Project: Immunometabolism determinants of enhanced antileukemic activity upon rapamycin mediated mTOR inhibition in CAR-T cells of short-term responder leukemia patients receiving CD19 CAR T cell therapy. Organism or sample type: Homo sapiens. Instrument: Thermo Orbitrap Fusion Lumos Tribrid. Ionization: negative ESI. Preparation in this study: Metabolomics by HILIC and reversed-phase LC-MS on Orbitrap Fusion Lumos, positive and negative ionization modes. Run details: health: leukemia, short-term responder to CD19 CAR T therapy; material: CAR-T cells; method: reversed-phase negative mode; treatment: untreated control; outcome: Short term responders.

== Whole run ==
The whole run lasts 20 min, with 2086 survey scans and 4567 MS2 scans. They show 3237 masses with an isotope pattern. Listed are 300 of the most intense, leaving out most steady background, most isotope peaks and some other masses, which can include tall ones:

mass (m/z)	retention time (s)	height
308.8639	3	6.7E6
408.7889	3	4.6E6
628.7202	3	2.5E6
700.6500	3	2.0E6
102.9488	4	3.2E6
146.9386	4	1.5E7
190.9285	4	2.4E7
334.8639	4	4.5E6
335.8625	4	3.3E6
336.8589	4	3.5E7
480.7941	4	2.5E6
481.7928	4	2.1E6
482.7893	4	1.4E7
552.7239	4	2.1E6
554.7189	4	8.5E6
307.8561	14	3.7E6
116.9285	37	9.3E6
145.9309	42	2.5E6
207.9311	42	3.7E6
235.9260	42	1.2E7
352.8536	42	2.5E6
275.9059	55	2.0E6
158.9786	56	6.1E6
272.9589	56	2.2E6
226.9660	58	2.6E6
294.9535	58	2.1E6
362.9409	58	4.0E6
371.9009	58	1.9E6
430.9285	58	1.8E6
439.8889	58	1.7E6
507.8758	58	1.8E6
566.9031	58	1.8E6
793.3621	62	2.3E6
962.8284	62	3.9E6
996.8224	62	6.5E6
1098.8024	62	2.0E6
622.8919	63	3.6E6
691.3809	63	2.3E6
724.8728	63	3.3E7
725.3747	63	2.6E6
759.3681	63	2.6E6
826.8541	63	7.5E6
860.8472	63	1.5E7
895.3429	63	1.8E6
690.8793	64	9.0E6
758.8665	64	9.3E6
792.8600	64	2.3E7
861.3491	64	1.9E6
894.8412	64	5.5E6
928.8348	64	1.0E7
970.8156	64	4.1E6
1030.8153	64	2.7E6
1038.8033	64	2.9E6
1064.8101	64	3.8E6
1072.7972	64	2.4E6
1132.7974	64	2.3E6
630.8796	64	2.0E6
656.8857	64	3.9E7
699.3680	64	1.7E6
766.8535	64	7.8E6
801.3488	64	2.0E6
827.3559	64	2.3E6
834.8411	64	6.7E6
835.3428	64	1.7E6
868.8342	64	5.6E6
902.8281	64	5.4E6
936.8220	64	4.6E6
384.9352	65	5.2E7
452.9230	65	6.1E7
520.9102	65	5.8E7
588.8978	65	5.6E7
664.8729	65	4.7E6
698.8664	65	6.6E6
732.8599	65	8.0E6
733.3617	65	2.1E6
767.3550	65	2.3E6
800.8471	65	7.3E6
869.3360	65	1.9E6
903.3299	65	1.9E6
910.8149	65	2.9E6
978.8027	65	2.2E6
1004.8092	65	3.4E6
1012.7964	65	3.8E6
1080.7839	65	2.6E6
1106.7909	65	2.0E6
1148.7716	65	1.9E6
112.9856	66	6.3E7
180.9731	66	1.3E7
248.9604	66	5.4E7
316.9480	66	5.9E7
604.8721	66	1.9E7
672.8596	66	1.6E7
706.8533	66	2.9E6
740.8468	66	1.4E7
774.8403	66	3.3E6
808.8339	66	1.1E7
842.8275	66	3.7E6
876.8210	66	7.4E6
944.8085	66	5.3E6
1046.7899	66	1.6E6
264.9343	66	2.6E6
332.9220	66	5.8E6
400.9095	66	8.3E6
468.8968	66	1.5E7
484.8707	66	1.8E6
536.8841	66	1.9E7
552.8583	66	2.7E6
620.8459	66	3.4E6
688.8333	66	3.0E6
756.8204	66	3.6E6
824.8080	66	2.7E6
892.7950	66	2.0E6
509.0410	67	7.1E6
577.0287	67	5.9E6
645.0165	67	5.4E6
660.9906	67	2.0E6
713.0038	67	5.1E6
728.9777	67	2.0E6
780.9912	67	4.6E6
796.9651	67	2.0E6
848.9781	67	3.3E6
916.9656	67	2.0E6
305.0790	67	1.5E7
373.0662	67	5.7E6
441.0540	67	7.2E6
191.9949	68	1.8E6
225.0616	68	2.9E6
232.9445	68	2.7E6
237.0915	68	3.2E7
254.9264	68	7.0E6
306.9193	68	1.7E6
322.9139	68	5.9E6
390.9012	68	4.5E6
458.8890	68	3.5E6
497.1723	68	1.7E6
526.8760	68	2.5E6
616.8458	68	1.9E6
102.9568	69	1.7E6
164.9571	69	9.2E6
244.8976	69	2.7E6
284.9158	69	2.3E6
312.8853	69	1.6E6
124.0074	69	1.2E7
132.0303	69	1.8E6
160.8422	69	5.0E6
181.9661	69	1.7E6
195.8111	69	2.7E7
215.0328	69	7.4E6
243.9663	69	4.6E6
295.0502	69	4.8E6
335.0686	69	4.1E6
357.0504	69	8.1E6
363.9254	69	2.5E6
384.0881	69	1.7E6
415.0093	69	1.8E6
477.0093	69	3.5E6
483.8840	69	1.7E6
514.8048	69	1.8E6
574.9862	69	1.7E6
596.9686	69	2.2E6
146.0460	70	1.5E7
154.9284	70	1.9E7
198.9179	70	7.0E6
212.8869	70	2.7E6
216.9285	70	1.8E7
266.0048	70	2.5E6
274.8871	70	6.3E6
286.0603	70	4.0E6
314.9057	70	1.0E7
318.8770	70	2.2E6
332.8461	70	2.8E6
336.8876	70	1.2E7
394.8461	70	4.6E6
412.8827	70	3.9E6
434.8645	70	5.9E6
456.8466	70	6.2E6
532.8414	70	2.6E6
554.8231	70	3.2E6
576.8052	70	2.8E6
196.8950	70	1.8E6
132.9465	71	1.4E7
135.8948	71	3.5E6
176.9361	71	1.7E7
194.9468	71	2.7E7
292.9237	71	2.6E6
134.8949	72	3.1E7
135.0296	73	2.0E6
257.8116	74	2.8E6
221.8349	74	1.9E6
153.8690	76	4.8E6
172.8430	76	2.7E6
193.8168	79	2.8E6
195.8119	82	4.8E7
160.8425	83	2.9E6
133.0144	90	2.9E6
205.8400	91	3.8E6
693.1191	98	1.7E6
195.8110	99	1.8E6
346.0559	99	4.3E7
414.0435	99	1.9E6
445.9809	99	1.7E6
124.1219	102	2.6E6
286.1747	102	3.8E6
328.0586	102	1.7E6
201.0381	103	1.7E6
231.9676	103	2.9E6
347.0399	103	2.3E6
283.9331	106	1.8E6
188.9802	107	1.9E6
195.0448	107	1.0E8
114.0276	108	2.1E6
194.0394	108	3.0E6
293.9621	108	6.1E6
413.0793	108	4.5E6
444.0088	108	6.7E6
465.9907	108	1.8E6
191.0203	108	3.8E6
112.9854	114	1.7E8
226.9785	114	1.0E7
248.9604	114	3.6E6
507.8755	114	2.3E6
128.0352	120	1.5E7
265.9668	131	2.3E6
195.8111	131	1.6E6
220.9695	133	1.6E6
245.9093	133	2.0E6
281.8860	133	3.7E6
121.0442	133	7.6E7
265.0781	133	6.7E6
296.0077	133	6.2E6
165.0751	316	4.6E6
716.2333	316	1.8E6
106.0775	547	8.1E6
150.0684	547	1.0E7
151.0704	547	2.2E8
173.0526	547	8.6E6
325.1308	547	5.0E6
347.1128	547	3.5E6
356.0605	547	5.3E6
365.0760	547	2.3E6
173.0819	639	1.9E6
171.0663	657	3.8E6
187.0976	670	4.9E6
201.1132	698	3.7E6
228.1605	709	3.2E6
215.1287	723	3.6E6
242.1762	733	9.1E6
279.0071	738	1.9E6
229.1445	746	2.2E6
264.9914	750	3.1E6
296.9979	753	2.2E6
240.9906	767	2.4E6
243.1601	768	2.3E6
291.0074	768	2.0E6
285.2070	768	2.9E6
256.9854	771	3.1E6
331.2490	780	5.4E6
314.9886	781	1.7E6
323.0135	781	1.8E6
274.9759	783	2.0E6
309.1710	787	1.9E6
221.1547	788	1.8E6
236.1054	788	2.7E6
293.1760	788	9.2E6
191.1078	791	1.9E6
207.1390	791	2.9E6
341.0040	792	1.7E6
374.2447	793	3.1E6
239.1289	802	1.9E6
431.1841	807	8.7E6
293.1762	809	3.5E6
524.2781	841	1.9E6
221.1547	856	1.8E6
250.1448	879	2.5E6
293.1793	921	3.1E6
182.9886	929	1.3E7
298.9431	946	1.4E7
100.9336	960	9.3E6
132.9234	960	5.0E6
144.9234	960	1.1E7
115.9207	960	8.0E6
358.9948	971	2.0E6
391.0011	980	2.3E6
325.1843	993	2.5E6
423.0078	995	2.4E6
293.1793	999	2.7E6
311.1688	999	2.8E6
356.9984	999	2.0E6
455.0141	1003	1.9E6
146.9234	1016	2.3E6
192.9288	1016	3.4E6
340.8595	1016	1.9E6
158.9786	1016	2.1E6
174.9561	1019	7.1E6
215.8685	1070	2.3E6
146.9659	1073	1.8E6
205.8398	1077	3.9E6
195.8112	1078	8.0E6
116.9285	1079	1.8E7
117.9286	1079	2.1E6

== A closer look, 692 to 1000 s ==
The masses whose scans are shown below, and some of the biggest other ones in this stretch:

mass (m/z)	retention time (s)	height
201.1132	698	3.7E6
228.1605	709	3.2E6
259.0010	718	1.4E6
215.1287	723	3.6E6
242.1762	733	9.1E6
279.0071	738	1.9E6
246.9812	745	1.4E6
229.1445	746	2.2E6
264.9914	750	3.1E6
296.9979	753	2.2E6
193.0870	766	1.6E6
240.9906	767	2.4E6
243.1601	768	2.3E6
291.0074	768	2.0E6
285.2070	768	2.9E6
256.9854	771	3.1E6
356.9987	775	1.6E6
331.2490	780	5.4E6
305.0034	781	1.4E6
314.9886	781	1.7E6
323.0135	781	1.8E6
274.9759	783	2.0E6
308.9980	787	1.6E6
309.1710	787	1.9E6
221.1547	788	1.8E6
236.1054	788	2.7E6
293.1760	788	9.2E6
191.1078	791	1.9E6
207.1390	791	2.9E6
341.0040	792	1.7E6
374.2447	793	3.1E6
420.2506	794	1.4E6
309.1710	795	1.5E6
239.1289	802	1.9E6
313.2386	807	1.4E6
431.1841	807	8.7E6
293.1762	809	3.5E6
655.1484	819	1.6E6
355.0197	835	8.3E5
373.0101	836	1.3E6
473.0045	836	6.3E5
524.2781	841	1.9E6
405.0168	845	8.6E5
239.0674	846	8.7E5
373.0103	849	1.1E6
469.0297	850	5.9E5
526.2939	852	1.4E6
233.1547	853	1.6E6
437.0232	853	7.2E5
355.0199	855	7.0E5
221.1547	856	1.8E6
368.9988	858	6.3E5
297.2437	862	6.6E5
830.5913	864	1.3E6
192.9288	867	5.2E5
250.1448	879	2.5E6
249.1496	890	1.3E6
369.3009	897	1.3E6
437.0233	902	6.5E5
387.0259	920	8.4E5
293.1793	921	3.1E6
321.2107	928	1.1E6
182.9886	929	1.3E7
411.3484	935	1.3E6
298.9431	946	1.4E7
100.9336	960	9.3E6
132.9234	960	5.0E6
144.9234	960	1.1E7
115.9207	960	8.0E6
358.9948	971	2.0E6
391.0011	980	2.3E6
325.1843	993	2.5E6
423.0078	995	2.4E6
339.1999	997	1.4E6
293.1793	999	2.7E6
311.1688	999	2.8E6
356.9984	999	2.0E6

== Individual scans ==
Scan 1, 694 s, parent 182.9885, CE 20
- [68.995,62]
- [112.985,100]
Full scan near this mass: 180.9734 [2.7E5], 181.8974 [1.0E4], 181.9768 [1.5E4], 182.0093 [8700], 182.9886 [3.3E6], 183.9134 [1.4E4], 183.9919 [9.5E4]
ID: Ion formula C3HF6O2-; adduct and structure open. Confidence 0.92.
Peak formulas, by exact mass:
- 68.995 CF3- (C2HF3O2 lost)
- 112.985 C2F3O2- (CHF3 lost)

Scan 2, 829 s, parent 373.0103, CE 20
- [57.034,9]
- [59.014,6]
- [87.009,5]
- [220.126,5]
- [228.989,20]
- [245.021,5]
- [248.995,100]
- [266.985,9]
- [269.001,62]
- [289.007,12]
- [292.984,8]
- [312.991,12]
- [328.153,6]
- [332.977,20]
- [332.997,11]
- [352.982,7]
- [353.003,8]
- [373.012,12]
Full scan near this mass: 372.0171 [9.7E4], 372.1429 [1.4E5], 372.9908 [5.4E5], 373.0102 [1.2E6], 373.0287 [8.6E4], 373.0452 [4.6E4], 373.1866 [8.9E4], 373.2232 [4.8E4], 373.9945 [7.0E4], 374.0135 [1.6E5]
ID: Reads as metal adduct ion. Confidence 0.55.

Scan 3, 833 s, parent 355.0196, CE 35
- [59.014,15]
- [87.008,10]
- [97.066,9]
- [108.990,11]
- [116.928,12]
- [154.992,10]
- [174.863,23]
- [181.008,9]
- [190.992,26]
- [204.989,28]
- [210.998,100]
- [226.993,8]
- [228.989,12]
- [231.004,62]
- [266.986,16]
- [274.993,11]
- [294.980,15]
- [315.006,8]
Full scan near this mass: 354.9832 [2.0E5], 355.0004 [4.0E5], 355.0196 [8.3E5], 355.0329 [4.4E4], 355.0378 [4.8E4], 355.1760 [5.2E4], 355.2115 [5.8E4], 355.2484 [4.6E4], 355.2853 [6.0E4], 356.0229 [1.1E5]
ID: Not annotated. The spectrum may be mixed.

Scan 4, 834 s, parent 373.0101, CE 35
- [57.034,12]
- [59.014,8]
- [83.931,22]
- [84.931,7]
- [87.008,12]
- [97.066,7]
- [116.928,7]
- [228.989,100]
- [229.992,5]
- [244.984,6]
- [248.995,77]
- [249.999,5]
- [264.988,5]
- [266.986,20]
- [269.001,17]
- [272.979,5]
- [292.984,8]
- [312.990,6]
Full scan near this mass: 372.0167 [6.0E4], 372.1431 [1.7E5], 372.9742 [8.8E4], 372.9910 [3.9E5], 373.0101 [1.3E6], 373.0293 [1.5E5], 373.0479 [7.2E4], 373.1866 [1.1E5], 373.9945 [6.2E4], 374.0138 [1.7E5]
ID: No annotation.

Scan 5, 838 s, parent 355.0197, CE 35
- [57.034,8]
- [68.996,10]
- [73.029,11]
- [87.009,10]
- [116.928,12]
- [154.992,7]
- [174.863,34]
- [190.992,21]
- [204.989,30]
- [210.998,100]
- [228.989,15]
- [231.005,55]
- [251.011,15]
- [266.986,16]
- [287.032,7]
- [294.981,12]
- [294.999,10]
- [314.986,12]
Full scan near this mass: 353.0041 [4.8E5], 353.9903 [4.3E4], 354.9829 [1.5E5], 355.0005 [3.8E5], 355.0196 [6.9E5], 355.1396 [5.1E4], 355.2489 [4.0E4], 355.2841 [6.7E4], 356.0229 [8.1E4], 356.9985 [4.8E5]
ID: Unassigned. The spectrum may be mixed.

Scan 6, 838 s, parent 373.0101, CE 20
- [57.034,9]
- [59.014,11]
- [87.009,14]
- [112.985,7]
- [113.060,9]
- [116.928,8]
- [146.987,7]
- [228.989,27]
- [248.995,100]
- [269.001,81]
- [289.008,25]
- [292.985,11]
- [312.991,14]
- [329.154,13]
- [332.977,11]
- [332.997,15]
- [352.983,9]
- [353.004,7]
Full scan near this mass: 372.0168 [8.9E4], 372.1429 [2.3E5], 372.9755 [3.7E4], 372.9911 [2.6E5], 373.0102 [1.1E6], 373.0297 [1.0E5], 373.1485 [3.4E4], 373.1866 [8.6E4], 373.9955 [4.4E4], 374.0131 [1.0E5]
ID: Not annotated.

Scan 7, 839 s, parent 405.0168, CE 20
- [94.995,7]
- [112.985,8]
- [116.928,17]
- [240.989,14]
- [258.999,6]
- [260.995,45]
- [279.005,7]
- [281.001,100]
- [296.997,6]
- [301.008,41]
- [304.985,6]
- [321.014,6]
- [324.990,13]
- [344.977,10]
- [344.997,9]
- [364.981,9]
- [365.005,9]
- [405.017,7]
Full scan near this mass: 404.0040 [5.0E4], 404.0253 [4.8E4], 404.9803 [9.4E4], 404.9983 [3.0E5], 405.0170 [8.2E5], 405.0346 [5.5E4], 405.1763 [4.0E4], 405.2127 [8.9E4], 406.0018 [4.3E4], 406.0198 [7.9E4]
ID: Unassigned.

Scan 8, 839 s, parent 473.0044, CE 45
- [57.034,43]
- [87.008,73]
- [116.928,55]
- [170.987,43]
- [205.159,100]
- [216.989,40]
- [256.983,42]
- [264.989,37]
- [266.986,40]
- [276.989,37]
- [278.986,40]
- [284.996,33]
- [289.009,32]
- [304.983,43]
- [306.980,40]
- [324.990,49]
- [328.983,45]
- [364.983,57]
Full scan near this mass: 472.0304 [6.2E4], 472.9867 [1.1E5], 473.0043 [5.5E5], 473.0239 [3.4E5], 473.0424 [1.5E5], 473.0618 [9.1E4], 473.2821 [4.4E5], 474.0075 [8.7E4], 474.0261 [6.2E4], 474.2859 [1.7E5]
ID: Not annotated. The spectrum may be mixed.

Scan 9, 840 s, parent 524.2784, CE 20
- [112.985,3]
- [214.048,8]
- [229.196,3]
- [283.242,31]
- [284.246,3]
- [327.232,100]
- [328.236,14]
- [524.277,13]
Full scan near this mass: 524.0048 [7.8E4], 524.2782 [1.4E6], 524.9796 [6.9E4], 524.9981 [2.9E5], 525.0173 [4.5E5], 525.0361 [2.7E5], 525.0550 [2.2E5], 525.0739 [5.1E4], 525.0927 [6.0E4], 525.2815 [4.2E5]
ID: lysophosphatidylethanolamine; LPE 22:6; C27H44NO7P; [M-H]-.
Peak formulas, by exact mass:
- 214.048 C5H13NO6P-
- 283.242 C21H31-
- 327.232 C22H31O2- (C5H12NO5P lost)
- 524.277 precursor

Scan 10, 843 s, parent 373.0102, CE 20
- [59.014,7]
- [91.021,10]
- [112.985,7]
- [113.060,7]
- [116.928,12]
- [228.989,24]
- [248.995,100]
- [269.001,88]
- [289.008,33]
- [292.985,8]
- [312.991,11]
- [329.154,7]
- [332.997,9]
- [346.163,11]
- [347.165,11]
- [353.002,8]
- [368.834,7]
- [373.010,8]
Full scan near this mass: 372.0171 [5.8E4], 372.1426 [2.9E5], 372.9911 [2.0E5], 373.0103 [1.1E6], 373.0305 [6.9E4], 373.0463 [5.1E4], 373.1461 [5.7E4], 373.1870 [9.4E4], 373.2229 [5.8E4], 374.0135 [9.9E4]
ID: Unknown.

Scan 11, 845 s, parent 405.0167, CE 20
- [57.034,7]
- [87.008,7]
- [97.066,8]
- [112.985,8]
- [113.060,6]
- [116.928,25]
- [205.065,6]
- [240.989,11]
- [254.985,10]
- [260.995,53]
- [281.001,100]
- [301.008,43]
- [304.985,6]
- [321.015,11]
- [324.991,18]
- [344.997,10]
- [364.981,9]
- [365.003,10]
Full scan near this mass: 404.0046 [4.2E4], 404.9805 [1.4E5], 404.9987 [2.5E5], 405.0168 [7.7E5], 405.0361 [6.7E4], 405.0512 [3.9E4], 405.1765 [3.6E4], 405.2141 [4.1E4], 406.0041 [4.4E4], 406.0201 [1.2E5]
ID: Not annotated.

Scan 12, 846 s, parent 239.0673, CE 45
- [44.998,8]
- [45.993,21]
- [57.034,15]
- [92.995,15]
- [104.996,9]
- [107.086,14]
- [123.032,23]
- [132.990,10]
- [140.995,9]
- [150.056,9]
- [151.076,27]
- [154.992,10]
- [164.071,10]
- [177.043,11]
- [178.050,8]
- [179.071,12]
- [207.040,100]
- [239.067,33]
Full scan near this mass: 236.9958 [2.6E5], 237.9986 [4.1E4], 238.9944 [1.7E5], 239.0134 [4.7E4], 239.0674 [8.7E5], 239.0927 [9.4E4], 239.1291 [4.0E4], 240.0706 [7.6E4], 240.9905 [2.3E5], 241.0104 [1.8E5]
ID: Ion C10H11N2O5-, likely [M-H]- of C10H12N2O5; structure open. This scan alone may not settle the call. Confidence 0.93.
Peak formulas, by exact mass:
- 44.998 CHO2- (C9H10N2O3 lost)
- 57.034 C3H5O- (C7H6N2O4 lost)
- 107.086 C8H11- (C2N2O5 lost)
- 123.032 C6H5NO2-•
- 150.056 C8H8NO2- (C2H3NO3 lost)
- 151.076 C9H11O2- (CN2O3 lost)
- 164.071 C9H10NO2- (CHNO3 lost)
- 177.043 C9H7NO3-•
- 178.050 C9H8NO3- (CH3NO2 lost)
- 207.040 C9H7N2O4- (CH4O lost)
- 239.067 precursor
Candidates for C10H12N2O5 [M-H]-, with the chance of each:
- Dinoterb, CC(C)(C)c1cc([N+](=O)[O-])cc([N+](=O)[O-])c1O (0.04)
- Dinoseb, CCC(C)c1cc([N+](=O)[O-])cc([N+](=O)[O-])c1O (0.04)
- 4-tert-butyl-2,6-dinitrophenol, CC(C)(C)c1cc([N+](=O)[O-])c(O)c([N+](=O)[O-])c1 (0.03)
- other (0.89)

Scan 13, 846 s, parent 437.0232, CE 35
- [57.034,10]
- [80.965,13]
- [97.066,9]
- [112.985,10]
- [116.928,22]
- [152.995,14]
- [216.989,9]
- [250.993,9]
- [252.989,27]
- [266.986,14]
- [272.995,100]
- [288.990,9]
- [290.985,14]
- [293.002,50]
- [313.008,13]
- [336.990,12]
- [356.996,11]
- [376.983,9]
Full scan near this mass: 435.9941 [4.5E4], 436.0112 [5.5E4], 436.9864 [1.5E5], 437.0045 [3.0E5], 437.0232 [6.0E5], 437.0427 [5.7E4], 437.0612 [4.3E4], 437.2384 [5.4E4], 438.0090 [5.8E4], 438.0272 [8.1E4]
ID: Unassigned. The spectrum may be mixed.

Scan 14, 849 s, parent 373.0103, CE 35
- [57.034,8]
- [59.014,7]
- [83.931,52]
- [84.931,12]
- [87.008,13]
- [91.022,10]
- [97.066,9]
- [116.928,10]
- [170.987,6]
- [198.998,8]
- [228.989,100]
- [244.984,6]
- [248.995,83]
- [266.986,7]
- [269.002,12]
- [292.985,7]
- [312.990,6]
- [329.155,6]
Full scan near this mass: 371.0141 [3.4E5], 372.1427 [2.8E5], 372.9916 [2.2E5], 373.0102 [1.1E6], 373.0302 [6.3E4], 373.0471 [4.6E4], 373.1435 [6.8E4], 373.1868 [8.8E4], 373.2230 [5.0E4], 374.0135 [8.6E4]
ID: No confident match or formula.

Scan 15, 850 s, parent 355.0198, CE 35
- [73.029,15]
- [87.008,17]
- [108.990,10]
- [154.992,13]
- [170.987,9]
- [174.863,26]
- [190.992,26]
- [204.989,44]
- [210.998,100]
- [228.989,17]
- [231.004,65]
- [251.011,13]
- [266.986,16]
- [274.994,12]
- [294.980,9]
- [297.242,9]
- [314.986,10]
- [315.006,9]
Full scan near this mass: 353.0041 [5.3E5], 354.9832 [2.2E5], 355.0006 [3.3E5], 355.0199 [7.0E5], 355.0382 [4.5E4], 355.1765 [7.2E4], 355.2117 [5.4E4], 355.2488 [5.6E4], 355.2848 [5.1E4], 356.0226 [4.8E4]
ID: Unassigned. The spectrum may be mixed.

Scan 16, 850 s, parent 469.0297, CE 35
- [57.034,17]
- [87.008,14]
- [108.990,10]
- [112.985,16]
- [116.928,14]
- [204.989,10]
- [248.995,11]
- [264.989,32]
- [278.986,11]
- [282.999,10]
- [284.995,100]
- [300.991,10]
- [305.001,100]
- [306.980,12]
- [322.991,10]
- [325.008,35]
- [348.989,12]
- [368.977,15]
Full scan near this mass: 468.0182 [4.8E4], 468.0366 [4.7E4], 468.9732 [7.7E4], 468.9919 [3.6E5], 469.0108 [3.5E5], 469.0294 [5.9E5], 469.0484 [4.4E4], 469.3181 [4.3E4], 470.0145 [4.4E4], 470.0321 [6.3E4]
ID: No annotation. The spectrum may be mixed.

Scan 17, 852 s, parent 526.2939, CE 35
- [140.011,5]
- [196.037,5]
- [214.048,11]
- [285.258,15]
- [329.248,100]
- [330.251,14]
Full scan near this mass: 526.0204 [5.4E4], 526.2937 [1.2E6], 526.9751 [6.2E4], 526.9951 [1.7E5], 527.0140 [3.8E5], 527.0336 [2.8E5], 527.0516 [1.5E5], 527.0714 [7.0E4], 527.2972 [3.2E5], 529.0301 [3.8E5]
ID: LPE 22:5, C27H46NO7P, [M-H]-; lysophosphatidylethanolamine by its class-specific fragments.
Peak formulas, by exact mass:
- 140.011 C2H7NO4P-
- 196.037 C5H11NO5P-
- 214.048 C5H13NO6P-
- 285.258 C21H33-
- 329.248 C22H33O2- (C5H12NO5P lost)

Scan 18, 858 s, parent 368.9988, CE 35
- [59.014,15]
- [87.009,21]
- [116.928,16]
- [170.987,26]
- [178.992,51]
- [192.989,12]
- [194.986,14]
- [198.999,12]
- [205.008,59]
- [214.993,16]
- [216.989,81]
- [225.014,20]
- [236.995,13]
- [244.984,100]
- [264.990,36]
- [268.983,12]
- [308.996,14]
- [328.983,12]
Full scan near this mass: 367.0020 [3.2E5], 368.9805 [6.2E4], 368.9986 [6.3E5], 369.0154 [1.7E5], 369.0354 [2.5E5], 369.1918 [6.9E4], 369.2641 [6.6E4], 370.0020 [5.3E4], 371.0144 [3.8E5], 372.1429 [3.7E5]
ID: Unassigned.

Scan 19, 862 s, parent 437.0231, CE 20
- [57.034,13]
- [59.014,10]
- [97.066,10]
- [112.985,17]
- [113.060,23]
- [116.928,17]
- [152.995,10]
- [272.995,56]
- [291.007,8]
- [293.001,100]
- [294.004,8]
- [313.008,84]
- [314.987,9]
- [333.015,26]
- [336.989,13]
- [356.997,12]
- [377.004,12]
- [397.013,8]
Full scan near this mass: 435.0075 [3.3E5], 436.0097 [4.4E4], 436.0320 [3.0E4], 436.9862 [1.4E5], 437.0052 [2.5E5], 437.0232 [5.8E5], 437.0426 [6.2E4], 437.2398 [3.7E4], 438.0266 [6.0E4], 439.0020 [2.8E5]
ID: Unknown.

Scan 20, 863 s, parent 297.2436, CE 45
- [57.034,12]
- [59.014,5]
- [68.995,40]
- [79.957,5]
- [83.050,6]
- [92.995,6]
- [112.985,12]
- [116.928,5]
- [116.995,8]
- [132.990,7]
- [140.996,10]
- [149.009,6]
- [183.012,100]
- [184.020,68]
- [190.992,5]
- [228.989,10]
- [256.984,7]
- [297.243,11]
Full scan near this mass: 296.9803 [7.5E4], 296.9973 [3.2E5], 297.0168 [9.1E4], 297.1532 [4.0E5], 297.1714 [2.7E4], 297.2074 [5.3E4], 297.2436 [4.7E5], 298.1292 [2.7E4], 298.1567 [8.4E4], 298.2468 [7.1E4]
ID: Ion formula probably C18H33O3-. Much of the strong signal is not assigned to this ion. The spectrum may be mixed.

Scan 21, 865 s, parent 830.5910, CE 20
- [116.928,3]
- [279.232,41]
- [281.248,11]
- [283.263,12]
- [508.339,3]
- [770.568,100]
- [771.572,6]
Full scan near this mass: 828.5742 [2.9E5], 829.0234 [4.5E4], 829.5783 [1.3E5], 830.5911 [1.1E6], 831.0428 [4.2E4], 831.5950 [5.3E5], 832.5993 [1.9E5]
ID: Fragments are those of a phosphatidylcholine. Mass fits PC 36:2, C44H84NO8P, as [M+HCOO]-.
Peak formulas, by exact mass:
- 279.232 C18H31O2-
- 281.248 C18H33O2-
- 283.263 C18H35O2-
- 770.568 C43H81NO8P- (C2H4O2 lost)

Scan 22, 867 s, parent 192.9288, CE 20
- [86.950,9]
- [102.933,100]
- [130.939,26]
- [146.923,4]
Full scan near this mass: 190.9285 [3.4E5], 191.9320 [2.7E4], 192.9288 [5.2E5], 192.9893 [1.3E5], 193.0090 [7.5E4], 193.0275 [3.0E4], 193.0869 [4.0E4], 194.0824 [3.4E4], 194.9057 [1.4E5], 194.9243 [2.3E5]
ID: Reads as inorganic or metal-containing ion. Confidence 0.80.

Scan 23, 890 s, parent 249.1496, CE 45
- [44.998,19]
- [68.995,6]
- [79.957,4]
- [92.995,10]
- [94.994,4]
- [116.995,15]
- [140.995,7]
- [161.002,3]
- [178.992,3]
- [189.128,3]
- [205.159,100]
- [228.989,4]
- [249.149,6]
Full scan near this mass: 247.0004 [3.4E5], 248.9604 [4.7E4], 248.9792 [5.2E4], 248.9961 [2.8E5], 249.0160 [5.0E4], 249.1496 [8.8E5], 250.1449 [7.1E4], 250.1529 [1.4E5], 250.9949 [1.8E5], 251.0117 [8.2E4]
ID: Ion C15H21O3-, likely [M-H]- of C15H22O3; structure open. Confidence 0.99.
Peak formulas, by exact mass:
- 44.998 CHO2-
- 205.159 C14H21O- (CO2 lost)
- 249.149 precursor

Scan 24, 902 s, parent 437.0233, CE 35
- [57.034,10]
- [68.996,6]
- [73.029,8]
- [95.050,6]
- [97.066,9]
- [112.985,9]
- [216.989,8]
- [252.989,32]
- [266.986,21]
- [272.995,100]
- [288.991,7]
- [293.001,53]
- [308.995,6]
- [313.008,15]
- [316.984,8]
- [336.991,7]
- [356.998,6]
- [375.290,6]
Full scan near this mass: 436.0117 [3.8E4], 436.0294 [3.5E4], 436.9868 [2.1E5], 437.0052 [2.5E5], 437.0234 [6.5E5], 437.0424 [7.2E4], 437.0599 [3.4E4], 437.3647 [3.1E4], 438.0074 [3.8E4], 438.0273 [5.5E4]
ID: Not annotated.

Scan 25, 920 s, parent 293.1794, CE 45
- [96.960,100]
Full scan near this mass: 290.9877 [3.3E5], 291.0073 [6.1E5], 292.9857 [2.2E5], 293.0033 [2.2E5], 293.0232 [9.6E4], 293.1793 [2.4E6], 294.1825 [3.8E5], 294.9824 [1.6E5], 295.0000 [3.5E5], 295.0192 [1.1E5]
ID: Ion C14H29O4S-, likely [M-H]- of C14H30O4S; structure open. Confidence 0.93. Class: Organic sulfuric acids and derivatives.
Peak formulas, by exact mass:
- 96.960 HO4S- (C14H28 lost)
Candidates for C14H30O4S [M-H]-, with the chance of each:
- sodium-tetradecyl-sulfate, CCCCC(CC)CCC(CC(C)C)OS(=O)(=O)O (0.41)
- Myristyl sulfate, CCCCCCCCCCCCCCOS(=O)(=O)O (0.07)
- 7-methyltridecyl hydrogen sulfate, CCCCCCC(C)CCCCCCOS(=O)(=O)O (0.04)
- 12-methyltridecyl hydrogen sulfate, CC(C)CCCCCCCCCCCOS(=O)(=O)O (0.04)
- other (0.44)

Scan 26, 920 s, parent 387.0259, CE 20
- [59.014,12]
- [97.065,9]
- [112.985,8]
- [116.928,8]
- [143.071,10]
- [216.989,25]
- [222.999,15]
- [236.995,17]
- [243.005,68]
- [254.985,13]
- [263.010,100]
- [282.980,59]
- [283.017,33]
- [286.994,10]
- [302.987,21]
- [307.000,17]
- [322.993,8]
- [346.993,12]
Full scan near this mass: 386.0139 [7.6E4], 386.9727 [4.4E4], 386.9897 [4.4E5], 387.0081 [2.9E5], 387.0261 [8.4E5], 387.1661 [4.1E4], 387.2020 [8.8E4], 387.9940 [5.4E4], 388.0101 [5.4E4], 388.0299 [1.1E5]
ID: Unknown. The spectrum may be mixed.

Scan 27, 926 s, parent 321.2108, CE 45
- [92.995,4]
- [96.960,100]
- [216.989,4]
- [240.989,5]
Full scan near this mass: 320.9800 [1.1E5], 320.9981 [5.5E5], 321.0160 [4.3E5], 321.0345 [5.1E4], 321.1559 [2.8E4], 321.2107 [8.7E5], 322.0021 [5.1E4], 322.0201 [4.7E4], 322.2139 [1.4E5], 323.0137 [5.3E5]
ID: Ion C16H33O4S-, likely [M-H]- of C16H34O4S; structure open. Confidence 0.98. Class: Organic sulfuric acids and derivatives.
Peak formulas, by exact mass:
- 96.960 HO4S-
Candidates for C16H34O4S [M-H]-, with the chance of each:
- Hexadecyl sulfate, CCCCCCCCCCCCCCCCOS(=O)(=O)O (0.08)
- 2-hexyldecyl hydrogen sulfate, CCCCCCCCC(CCCCCC)COS(=O)(=O)O (0.08)
- other (0.84)

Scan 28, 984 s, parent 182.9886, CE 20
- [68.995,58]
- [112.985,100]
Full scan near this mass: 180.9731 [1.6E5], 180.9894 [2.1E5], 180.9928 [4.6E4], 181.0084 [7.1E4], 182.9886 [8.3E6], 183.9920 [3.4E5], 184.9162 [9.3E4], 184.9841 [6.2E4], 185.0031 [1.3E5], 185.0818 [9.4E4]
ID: Ion formula probably C3HF6O2-. Confidence 0.83.
Peak formulas, by exact mass:
- 68.995 CF3- (C2HF3O2 lost)
- 112.985 C2F3O2- (CHF3 lost)

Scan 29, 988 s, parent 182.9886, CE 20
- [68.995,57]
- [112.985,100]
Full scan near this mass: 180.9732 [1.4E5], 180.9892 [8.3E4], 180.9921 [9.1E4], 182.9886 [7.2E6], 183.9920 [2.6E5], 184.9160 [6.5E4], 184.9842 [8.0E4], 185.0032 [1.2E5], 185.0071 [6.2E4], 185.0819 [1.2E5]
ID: Ion formula probably C3HF6O2-. Confidence 0.83.
Peak formulas, by exact mass:
- 68.995 CF3- (C2HF3O2 lost)
- 112.985 C2F3O2- (CHF3 lost)

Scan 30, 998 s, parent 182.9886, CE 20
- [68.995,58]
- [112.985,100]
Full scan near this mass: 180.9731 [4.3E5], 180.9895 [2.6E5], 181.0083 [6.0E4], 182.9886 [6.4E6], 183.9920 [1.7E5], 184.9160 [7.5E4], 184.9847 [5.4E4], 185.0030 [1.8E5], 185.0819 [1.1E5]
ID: Ion formula C3HF6O2-; adduct and structure open. Confidence 0.92.
Peak formulas, by exact mass:
- 68.995 CF3- (C2HF3O2 lost)
- 112.985 C2F3O2- (CHF3 lost)

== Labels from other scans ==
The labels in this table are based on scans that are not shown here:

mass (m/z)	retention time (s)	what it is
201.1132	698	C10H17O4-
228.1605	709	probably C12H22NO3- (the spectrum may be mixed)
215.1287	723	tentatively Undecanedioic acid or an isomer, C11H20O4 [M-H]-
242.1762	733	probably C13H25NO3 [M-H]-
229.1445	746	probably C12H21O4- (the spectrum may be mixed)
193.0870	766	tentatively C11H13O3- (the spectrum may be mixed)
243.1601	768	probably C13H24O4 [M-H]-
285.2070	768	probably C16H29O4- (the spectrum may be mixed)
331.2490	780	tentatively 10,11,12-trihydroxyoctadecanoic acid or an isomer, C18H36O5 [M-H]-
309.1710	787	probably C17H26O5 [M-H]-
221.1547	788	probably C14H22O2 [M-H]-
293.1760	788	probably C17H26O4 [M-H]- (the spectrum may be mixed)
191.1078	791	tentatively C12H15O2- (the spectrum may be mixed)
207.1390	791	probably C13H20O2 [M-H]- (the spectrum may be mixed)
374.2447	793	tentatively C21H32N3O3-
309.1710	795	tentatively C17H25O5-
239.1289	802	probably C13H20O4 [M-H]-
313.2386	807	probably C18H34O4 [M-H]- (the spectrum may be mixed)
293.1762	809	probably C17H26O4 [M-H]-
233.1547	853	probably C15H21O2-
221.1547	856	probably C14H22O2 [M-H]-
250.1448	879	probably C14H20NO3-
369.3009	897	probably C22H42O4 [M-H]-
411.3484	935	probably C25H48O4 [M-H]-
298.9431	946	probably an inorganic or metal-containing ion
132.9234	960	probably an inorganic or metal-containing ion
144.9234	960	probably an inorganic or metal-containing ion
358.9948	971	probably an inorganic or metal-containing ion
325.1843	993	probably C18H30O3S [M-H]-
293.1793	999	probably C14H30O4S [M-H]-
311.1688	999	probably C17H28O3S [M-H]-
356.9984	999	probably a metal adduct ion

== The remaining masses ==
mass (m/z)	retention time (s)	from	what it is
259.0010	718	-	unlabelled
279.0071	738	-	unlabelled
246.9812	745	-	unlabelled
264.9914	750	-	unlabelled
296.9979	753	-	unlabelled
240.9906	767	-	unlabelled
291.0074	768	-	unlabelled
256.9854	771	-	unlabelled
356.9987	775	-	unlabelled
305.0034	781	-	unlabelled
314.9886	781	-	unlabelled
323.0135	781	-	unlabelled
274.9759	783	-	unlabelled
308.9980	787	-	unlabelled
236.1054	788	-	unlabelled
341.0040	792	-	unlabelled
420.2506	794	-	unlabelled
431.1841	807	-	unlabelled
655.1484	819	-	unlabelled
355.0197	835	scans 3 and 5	unlabelled
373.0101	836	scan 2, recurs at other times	probably a metal adduct ion (perhaps background, or a peak's tail)
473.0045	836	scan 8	unlabelled
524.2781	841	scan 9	LPE 22:6, C27H44NO7P [M-H]-
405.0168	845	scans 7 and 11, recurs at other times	unlabelled (perhaps background, or a peak's tail)
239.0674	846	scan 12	probably C10H12N2O5 [M-H]-
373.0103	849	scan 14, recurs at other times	unlabelled (perhaps background, or a peak's tail)
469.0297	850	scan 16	unlabelled
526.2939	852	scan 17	LPE 22:5, C27H46NO7P [M-H]-
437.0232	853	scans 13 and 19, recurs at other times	unlabelled (perhaps background, or a peak's tail)
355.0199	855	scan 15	unlabelled
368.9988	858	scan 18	unlabelled
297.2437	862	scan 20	tentatively C18H33O3- (the spectrum may be mixed)
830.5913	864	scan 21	PC 36:2, C44H84NO8P [M+HCOO]-
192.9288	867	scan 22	probably an inorganic or metal-containing ion
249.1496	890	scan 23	probably C15H22O3 [M-H]-
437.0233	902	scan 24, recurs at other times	unlabelled (perhaps background, or a peak's tail)
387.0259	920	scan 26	unlabelled
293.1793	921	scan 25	probably C14H30O4S [M-H]-
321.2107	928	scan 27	probably C16H34O4S [M-H]-
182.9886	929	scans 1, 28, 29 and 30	C3HF6O2-
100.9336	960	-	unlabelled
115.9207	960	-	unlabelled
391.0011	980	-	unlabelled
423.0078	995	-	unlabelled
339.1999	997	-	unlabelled